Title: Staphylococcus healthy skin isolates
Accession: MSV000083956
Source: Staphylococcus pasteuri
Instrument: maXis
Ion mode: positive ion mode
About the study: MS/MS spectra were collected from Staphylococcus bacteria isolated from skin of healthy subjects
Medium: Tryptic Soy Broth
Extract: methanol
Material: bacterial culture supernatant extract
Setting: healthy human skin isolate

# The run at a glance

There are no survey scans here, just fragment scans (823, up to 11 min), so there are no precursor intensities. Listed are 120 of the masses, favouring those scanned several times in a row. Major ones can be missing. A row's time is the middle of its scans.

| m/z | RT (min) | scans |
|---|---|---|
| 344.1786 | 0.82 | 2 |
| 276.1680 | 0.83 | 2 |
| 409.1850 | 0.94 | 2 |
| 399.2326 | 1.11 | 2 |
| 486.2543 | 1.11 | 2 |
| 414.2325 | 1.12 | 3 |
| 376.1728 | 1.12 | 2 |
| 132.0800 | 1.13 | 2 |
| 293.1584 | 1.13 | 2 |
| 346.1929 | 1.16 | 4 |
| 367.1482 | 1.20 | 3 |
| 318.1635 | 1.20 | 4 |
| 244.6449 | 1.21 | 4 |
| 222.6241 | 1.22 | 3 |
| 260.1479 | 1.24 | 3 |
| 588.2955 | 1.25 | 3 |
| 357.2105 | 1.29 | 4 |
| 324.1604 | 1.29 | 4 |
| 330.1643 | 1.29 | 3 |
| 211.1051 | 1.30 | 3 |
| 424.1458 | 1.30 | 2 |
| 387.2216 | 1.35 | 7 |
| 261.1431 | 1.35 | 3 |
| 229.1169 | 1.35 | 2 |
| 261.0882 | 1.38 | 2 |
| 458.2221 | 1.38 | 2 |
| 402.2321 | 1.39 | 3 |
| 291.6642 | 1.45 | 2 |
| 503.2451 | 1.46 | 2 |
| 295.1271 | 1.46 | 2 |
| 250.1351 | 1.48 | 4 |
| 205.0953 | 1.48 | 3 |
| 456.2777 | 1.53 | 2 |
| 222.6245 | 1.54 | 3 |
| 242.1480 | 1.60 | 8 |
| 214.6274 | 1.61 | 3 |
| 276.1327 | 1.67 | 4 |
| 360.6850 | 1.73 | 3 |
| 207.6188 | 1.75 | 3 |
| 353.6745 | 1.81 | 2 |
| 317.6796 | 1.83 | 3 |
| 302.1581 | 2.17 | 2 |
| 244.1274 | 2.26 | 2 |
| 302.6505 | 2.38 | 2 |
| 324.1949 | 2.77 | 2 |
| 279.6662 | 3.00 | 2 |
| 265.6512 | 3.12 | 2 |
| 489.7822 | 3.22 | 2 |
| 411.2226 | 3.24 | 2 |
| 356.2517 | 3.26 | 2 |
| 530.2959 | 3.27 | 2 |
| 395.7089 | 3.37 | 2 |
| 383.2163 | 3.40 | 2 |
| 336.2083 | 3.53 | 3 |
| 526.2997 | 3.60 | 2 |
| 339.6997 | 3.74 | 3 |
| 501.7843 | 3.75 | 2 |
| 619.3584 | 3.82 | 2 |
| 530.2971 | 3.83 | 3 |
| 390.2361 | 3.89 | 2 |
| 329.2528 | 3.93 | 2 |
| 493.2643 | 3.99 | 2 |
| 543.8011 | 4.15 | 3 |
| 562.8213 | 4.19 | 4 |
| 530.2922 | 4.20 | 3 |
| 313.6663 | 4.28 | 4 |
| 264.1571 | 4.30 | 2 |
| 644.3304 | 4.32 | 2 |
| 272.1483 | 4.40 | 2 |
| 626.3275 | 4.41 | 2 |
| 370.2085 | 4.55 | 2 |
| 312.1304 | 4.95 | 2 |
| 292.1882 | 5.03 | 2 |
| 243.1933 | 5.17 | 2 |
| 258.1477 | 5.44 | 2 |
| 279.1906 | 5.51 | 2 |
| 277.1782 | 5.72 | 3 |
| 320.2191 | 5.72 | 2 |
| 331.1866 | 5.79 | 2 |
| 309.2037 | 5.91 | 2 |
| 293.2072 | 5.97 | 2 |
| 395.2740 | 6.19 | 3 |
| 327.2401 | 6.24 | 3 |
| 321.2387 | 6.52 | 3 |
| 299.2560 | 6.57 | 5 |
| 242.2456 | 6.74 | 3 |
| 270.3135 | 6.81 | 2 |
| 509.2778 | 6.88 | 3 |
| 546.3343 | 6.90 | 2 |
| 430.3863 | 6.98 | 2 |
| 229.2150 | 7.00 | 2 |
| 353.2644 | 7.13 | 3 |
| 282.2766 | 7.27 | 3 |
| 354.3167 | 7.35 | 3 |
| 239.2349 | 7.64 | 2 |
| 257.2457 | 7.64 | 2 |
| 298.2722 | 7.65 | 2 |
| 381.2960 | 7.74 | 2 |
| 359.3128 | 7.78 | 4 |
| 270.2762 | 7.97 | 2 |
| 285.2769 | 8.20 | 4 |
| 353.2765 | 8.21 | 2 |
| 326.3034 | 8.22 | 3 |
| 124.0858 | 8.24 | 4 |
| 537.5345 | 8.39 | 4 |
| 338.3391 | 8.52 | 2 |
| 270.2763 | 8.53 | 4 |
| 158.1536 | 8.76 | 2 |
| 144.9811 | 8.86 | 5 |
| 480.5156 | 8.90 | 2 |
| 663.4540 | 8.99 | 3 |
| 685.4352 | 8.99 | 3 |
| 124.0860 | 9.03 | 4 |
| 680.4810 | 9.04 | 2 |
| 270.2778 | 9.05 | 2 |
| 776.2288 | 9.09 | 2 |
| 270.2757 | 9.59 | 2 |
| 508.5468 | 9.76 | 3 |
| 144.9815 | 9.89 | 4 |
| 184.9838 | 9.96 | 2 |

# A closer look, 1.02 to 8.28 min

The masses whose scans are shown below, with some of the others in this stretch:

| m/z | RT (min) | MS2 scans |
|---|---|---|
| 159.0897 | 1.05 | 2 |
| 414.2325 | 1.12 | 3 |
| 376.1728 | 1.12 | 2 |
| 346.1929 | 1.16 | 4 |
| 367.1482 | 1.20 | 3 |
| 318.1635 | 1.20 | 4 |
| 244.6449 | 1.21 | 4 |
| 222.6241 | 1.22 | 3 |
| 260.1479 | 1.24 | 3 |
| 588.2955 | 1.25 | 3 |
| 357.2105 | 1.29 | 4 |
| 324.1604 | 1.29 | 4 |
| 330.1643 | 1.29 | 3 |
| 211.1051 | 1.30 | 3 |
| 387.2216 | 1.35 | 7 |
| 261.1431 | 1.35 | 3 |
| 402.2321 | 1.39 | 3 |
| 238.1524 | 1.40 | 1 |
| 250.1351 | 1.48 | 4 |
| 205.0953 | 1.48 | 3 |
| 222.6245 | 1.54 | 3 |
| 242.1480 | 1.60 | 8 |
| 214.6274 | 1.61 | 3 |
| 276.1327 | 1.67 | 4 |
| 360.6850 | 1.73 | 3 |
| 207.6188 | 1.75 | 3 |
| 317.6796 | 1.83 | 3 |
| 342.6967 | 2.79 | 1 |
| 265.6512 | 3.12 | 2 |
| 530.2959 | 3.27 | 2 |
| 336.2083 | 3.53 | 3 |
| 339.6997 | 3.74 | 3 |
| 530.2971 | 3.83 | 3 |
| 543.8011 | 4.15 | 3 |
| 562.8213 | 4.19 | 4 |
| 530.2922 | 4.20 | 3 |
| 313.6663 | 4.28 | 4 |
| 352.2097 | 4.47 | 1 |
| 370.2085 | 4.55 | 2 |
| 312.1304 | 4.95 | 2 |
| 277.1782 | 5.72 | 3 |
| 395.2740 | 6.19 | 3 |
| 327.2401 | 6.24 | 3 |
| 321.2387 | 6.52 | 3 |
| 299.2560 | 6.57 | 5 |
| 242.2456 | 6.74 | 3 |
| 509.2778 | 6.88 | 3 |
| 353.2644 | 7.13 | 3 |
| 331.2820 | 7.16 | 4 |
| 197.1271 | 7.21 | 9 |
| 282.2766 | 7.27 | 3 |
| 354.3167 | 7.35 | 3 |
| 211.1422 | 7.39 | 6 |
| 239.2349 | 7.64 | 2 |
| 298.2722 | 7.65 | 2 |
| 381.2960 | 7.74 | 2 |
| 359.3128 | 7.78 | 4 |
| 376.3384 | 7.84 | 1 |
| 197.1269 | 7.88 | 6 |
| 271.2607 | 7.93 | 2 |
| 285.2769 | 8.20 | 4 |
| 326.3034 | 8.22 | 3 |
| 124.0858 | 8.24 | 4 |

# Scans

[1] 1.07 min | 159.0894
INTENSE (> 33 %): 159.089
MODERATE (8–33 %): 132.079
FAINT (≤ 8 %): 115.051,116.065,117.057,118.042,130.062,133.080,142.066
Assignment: Composition C10H11N2+; not identified further. This scan alone may not settle the call. Estimated probability 0.91.
Peak formulas, by exact mass:
m/z 142.066 C10H8N+
m/z 132.079 C9H10N+
Structure candidates, most likely first:
0.15 1,2,3,4-tetrahydropyrrolo[2,3-b]indole, c1ccc2c3c([nH]c2c1)NCC3 as [M+H]+
0.03 2-amino-1-(1H-indol-3-yl)ethanol, NCC(O)c1c[nH]c2ccccc12 as [M+H-H2O]+
0.82 not listed

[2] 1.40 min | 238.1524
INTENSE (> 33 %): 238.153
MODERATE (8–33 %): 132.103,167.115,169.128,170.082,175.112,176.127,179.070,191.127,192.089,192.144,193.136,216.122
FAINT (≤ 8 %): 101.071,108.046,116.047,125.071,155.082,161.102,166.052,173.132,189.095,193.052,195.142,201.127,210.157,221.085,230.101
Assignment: Mass differences fit CO to 210.157. By mass alone: 132.103 C6H14NO2+, 101.071 C4H9N2O+.

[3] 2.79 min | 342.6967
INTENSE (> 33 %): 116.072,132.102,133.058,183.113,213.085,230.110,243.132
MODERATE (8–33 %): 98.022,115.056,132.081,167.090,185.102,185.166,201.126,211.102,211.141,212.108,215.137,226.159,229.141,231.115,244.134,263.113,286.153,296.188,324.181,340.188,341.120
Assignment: By mass alone: 116.072 C5H10NO2+.

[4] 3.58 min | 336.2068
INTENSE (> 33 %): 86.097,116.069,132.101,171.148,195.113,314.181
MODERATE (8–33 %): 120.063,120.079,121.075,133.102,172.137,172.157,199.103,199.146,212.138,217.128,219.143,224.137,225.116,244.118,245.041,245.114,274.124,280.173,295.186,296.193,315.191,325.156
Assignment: By mass alone: 120.063 C4H10NO3+, 116.069 C5H10NO2+, 86.097 C5H12N+. Possible markers: 86.097 (leucine or isoleucine immonium).

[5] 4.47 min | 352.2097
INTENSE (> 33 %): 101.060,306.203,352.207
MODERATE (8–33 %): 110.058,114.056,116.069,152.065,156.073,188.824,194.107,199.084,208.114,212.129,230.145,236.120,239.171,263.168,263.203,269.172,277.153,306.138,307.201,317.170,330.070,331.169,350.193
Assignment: Mass differences fit CH2O2 to 306.203. By mass alone: 116.069 C5H10NO2+, 114.056 C5H8NO2+.

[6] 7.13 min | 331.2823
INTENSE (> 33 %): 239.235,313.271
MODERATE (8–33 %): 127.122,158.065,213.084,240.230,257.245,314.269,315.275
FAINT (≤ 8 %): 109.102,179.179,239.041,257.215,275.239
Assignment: A weak lead: MG 16:0, C19H38O4, [M+H]+. Estimated probability 0.60.
Peak formulas, by exact mass:
m/z 313.271 C19H37O3+
m/z 257.245 C16H33O2+
m/z 239.235 C16H31O+
m/z 179.179 C13H23+
m/z 109.102 C8H13+

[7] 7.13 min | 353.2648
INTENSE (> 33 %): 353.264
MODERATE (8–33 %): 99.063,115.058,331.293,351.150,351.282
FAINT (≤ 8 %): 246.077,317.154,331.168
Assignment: Appears at about the same time as scan 6, and together they fit one molecule, C19H38O4, as [M+H]+ there and [M+Na]+ here. That would make the ion C19H38NaO4+.

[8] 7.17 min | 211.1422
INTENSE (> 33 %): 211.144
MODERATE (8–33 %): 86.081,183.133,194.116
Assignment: Composition C11H19N2O2+; not identified further. This scan alone may not settle the call.

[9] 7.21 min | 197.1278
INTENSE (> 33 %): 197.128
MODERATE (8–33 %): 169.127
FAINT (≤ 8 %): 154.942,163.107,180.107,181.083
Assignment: Best ion formula, uncertain: C10H17N2O2+.

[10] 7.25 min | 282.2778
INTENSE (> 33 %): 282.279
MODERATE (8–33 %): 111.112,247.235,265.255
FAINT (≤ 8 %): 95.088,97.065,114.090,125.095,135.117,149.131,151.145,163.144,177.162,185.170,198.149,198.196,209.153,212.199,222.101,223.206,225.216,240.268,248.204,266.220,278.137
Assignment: Likely formula C18H35NO ([M+H]+, ion C18H36NO+).

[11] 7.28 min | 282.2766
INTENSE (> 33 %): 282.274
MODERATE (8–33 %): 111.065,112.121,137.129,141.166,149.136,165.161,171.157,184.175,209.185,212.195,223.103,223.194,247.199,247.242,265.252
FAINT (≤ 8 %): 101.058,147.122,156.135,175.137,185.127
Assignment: Mass differences fit NH3 to 265.252, H2O + NH3 to 247.242.

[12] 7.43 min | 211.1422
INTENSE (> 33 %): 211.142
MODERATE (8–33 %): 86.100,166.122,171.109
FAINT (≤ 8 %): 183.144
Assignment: Best ion formula, uncertain: C11H19N2O2+. This scan alone may not settle the call.

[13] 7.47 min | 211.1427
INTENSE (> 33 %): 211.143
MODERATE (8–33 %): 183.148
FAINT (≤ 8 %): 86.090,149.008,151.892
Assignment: Best ion formula, uncertain: C11H19N2O2+. Estimated probability 0.54.
Peak formulas, by exact mass:
m/z 211.143 precursor
m/z 183.148 C10H19N2O+
Structure candidates for C11H18N2O2 [M+H]+, most likely first:
0.30 Cyclo(proline-leucine), CC(C)CC1NC(=O)C2CCCN2C1=O
0.70 not listed

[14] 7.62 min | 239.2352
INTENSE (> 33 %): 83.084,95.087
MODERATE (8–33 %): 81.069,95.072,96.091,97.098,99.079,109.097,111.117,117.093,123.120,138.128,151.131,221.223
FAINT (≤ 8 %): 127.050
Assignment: A weak lead: FOH 16:2, C16H30O, [M+H]+. Estimated probability 0.52.
Peak formulas, by exact mass:
m/z 111.117 C8H15+
m/z 99.079 C6H11O+
m/z 95.087 C7H11+
m/z 83.084 C6H11+
m/z 81.069 C6H9+

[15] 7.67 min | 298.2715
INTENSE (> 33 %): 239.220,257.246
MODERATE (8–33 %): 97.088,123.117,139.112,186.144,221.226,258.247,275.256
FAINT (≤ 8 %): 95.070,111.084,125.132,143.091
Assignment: Composition C18H36NO2+; not identified further. This scan alone may not settle the call. Estimated probability 0.91.
Peak formulas, by exact mass:
m/z 257.246 C16H33O2+
m/z 221.226 C16H29+
m/z 139.112 C9H15O+
m/z 125.132 C9H17+
m/z 123.117 C9H15+

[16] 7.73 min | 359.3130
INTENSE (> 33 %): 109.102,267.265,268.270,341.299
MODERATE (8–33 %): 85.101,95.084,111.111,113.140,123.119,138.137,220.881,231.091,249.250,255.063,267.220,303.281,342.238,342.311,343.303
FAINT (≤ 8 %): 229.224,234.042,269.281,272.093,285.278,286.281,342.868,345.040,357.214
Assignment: Composition C21H43O4+; not identified further.

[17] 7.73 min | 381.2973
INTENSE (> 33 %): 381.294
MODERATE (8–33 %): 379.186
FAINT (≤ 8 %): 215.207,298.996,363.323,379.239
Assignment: Composition C21H42NaO4+; not identified further. This ion alone may not settle the call.

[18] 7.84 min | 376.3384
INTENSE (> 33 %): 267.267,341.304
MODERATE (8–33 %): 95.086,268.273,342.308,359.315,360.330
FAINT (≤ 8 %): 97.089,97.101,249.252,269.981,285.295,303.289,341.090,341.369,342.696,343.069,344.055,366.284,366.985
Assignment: A weak lead: MG 18:0, C21H42O4, [M+NH4]+. Estimated probability 0.63.
Peak formulas, by exact mass:
m/z 359.315 C21H43O4+
m/z 341.304 C21H41O3+
m/z 303.289 C18H39O3+
m/z 267.267 C18H35O+
m/z 97.101 C7H13+
m/z 95.086 C7H11+

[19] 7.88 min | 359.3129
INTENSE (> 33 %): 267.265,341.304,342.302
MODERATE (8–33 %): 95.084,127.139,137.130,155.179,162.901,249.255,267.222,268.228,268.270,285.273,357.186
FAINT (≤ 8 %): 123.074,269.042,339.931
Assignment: Comes out with scan 18, and together they fit one molecule, C21H42O4, as [M+NH4]+ there and [M+H]+ here. A weak lead: MG 18:0, C21H42O4, [M+H]+. This scan alone may not settle the call. Estimated probability 0.60.
Peak formulas, by exact mass:
m/z 341.304 C21H41O3+
m/z 267.265 C18H35O+
m/z 249.255 C18H33+
m/z 155.179 C11H23+
m/z 95.084 C7H11+

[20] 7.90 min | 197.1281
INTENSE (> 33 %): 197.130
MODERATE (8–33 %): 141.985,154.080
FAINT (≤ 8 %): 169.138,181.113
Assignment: Best ion formula, uncertain: C10H17N2O2+. This scan alone may not settle the call.

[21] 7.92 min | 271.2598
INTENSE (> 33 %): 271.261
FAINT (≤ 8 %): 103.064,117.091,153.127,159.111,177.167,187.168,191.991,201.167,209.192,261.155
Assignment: Best ion formula, uncertain: C17H35O2+. This scan alone may not settle the call.

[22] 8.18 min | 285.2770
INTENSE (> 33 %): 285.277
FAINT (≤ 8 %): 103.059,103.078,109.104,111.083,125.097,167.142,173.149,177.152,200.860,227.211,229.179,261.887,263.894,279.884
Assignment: Best ion formula, uncertain: C18H37O2+. This scan alone may not settle the call.

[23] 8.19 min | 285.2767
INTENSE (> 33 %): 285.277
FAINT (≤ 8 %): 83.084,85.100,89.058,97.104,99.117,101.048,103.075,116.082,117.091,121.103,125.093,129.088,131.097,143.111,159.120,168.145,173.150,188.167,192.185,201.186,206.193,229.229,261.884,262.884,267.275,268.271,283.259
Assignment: Composition C18H37O2+; not identified further. This scan alone may not settle the call.

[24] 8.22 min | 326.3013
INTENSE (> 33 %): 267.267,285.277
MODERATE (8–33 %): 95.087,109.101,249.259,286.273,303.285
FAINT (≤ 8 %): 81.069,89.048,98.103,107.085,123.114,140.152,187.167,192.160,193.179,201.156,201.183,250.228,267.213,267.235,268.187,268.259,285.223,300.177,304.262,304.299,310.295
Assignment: Composition C20H40NO2+; not identified further. This scan alone may not settle the call. Estimated probability 0.96.
Peak formulas, by exact mass:
m/z 286.273 C17H36NO2+
m/z 285.277 C18H37O2+
m/z 267.267 C18H35O+
m/z 249.259 C18H33+
m/z 187.167 C11H23O2+
m/z 109.101 C8H13+
m/z 107.085 C8H11+
m/z 95.087 C7H11+
m/z 81.069 C6H9+

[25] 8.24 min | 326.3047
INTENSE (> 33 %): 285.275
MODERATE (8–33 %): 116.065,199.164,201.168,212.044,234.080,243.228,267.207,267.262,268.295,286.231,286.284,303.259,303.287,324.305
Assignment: Best ion formula, uncertain: C20H40NO2+. Some main peaks are unassigned, so the spectrum may be mixed.

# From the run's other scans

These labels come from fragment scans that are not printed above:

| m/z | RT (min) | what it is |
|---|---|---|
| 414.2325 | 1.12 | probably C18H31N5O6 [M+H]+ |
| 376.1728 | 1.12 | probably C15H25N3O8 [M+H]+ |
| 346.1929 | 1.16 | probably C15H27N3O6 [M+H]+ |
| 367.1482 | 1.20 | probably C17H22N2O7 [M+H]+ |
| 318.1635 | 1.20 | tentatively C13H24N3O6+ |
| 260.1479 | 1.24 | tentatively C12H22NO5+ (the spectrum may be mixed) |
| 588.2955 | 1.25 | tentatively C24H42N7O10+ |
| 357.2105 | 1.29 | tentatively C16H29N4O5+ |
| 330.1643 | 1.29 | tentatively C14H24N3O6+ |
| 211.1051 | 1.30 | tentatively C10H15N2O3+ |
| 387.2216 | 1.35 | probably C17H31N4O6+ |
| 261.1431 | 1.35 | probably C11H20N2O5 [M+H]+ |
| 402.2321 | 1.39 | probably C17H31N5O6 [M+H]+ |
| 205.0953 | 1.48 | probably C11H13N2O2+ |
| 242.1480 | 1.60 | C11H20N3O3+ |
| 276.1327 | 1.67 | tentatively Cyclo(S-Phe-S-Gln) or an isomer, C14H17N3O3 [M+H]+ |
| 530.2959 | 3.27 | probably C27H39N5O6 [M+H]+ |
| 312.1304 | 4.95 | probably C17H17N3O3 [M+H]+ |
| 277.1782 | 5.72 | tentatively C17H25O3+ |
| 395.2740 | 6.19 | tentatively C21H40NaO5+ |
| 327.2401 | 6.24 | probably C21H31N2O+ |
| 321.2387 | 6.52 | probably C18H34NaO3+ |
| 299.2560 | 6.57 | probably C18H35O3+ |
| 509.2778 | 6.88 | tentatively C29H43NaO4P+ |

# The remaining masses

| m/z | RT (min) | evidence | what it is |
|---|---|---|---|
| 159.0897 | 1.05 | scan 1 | probably C10H11N2+ |
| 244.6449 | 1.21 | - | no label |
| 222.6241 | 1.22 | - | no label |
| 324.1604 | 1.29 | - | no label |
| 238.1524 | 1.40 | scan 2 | no label |
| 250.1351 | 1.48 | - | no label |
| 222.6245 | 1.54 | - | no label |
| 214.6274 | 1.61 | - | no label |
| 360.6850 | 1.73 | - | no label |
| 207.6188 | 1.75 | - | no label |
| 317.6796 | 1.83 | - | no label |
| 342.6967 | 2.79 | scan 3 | no label |
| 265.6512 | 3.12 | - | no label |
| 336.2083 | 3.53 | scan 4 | no label |
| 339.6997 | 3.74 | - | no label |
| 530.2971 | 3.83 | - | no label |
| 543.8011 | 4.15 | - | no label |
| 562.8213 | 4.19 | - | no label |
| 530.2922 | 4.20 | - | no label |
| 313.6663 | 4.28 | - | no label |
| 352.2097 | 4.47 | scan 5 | no label |
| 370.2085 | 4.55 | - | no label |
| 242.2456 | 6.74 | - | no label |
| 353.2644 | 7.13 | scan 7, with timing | probably [M+Na]+ of the molecule that gives 331.2820 (tentatively MG 16:0) |
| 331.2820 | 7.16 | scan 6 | tentatively MG 16:0, C19H38O4 [M+H]+ |
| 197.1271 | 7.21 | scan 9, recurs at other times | tentatively C10H17N2O2+ (perhaps background, or a peak's tail) |
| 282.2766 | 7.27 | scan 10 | probably C18H35NO [M+H]+ |
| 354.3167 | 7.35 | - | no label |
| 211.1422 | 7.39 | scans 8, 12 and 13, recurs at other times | probably C11H19N2O2+ (perhaps background, or a peak's tail) |
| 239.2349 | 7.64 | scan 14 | tentatively FOH 16:2, C16H30O [M+H]+ |
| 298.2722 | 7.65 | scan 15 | probably C18H36NO2+ |
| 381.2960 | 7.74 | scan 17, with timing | probably [M+Na]+ of the molecule that gives 359.3128 (tentatively MG 18:0) |
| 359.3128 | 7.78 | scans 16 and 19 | tentatively MG 18:0, C21H42O4 [M+H]+ |
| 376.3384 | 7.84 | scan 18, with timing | probably [M+NH4]+ of the molecule that gives 359.3128 (tentatively MG 18:0) |
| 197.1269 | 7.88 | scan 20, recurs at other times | tentatively C10H17N2O2+ (perhaps background, or a peak's tail) |
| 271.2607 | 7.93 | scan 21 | tentatively C17H35O2+ |
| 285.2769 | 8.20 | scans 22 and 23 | tentatively C18H37O2+ |
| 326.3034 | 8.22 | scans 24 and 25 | probably C20H40NO2+ |
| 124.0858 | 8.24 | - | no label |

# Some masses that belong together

- At 7.16 min, 2 masses probably come from one molecule, tentatively MG 16:0 (C19H38O4): 331.2820 [M+H]+ and 353.2644 [M+Na]+.
- At 7.78 min, 3 masses probably come from one molecule, tentatively MG 18:0 (C21H42O4): 359.3128 [M+H]+, 381.2960 [M+Na]+ and 376.3384 [M+NH4]+.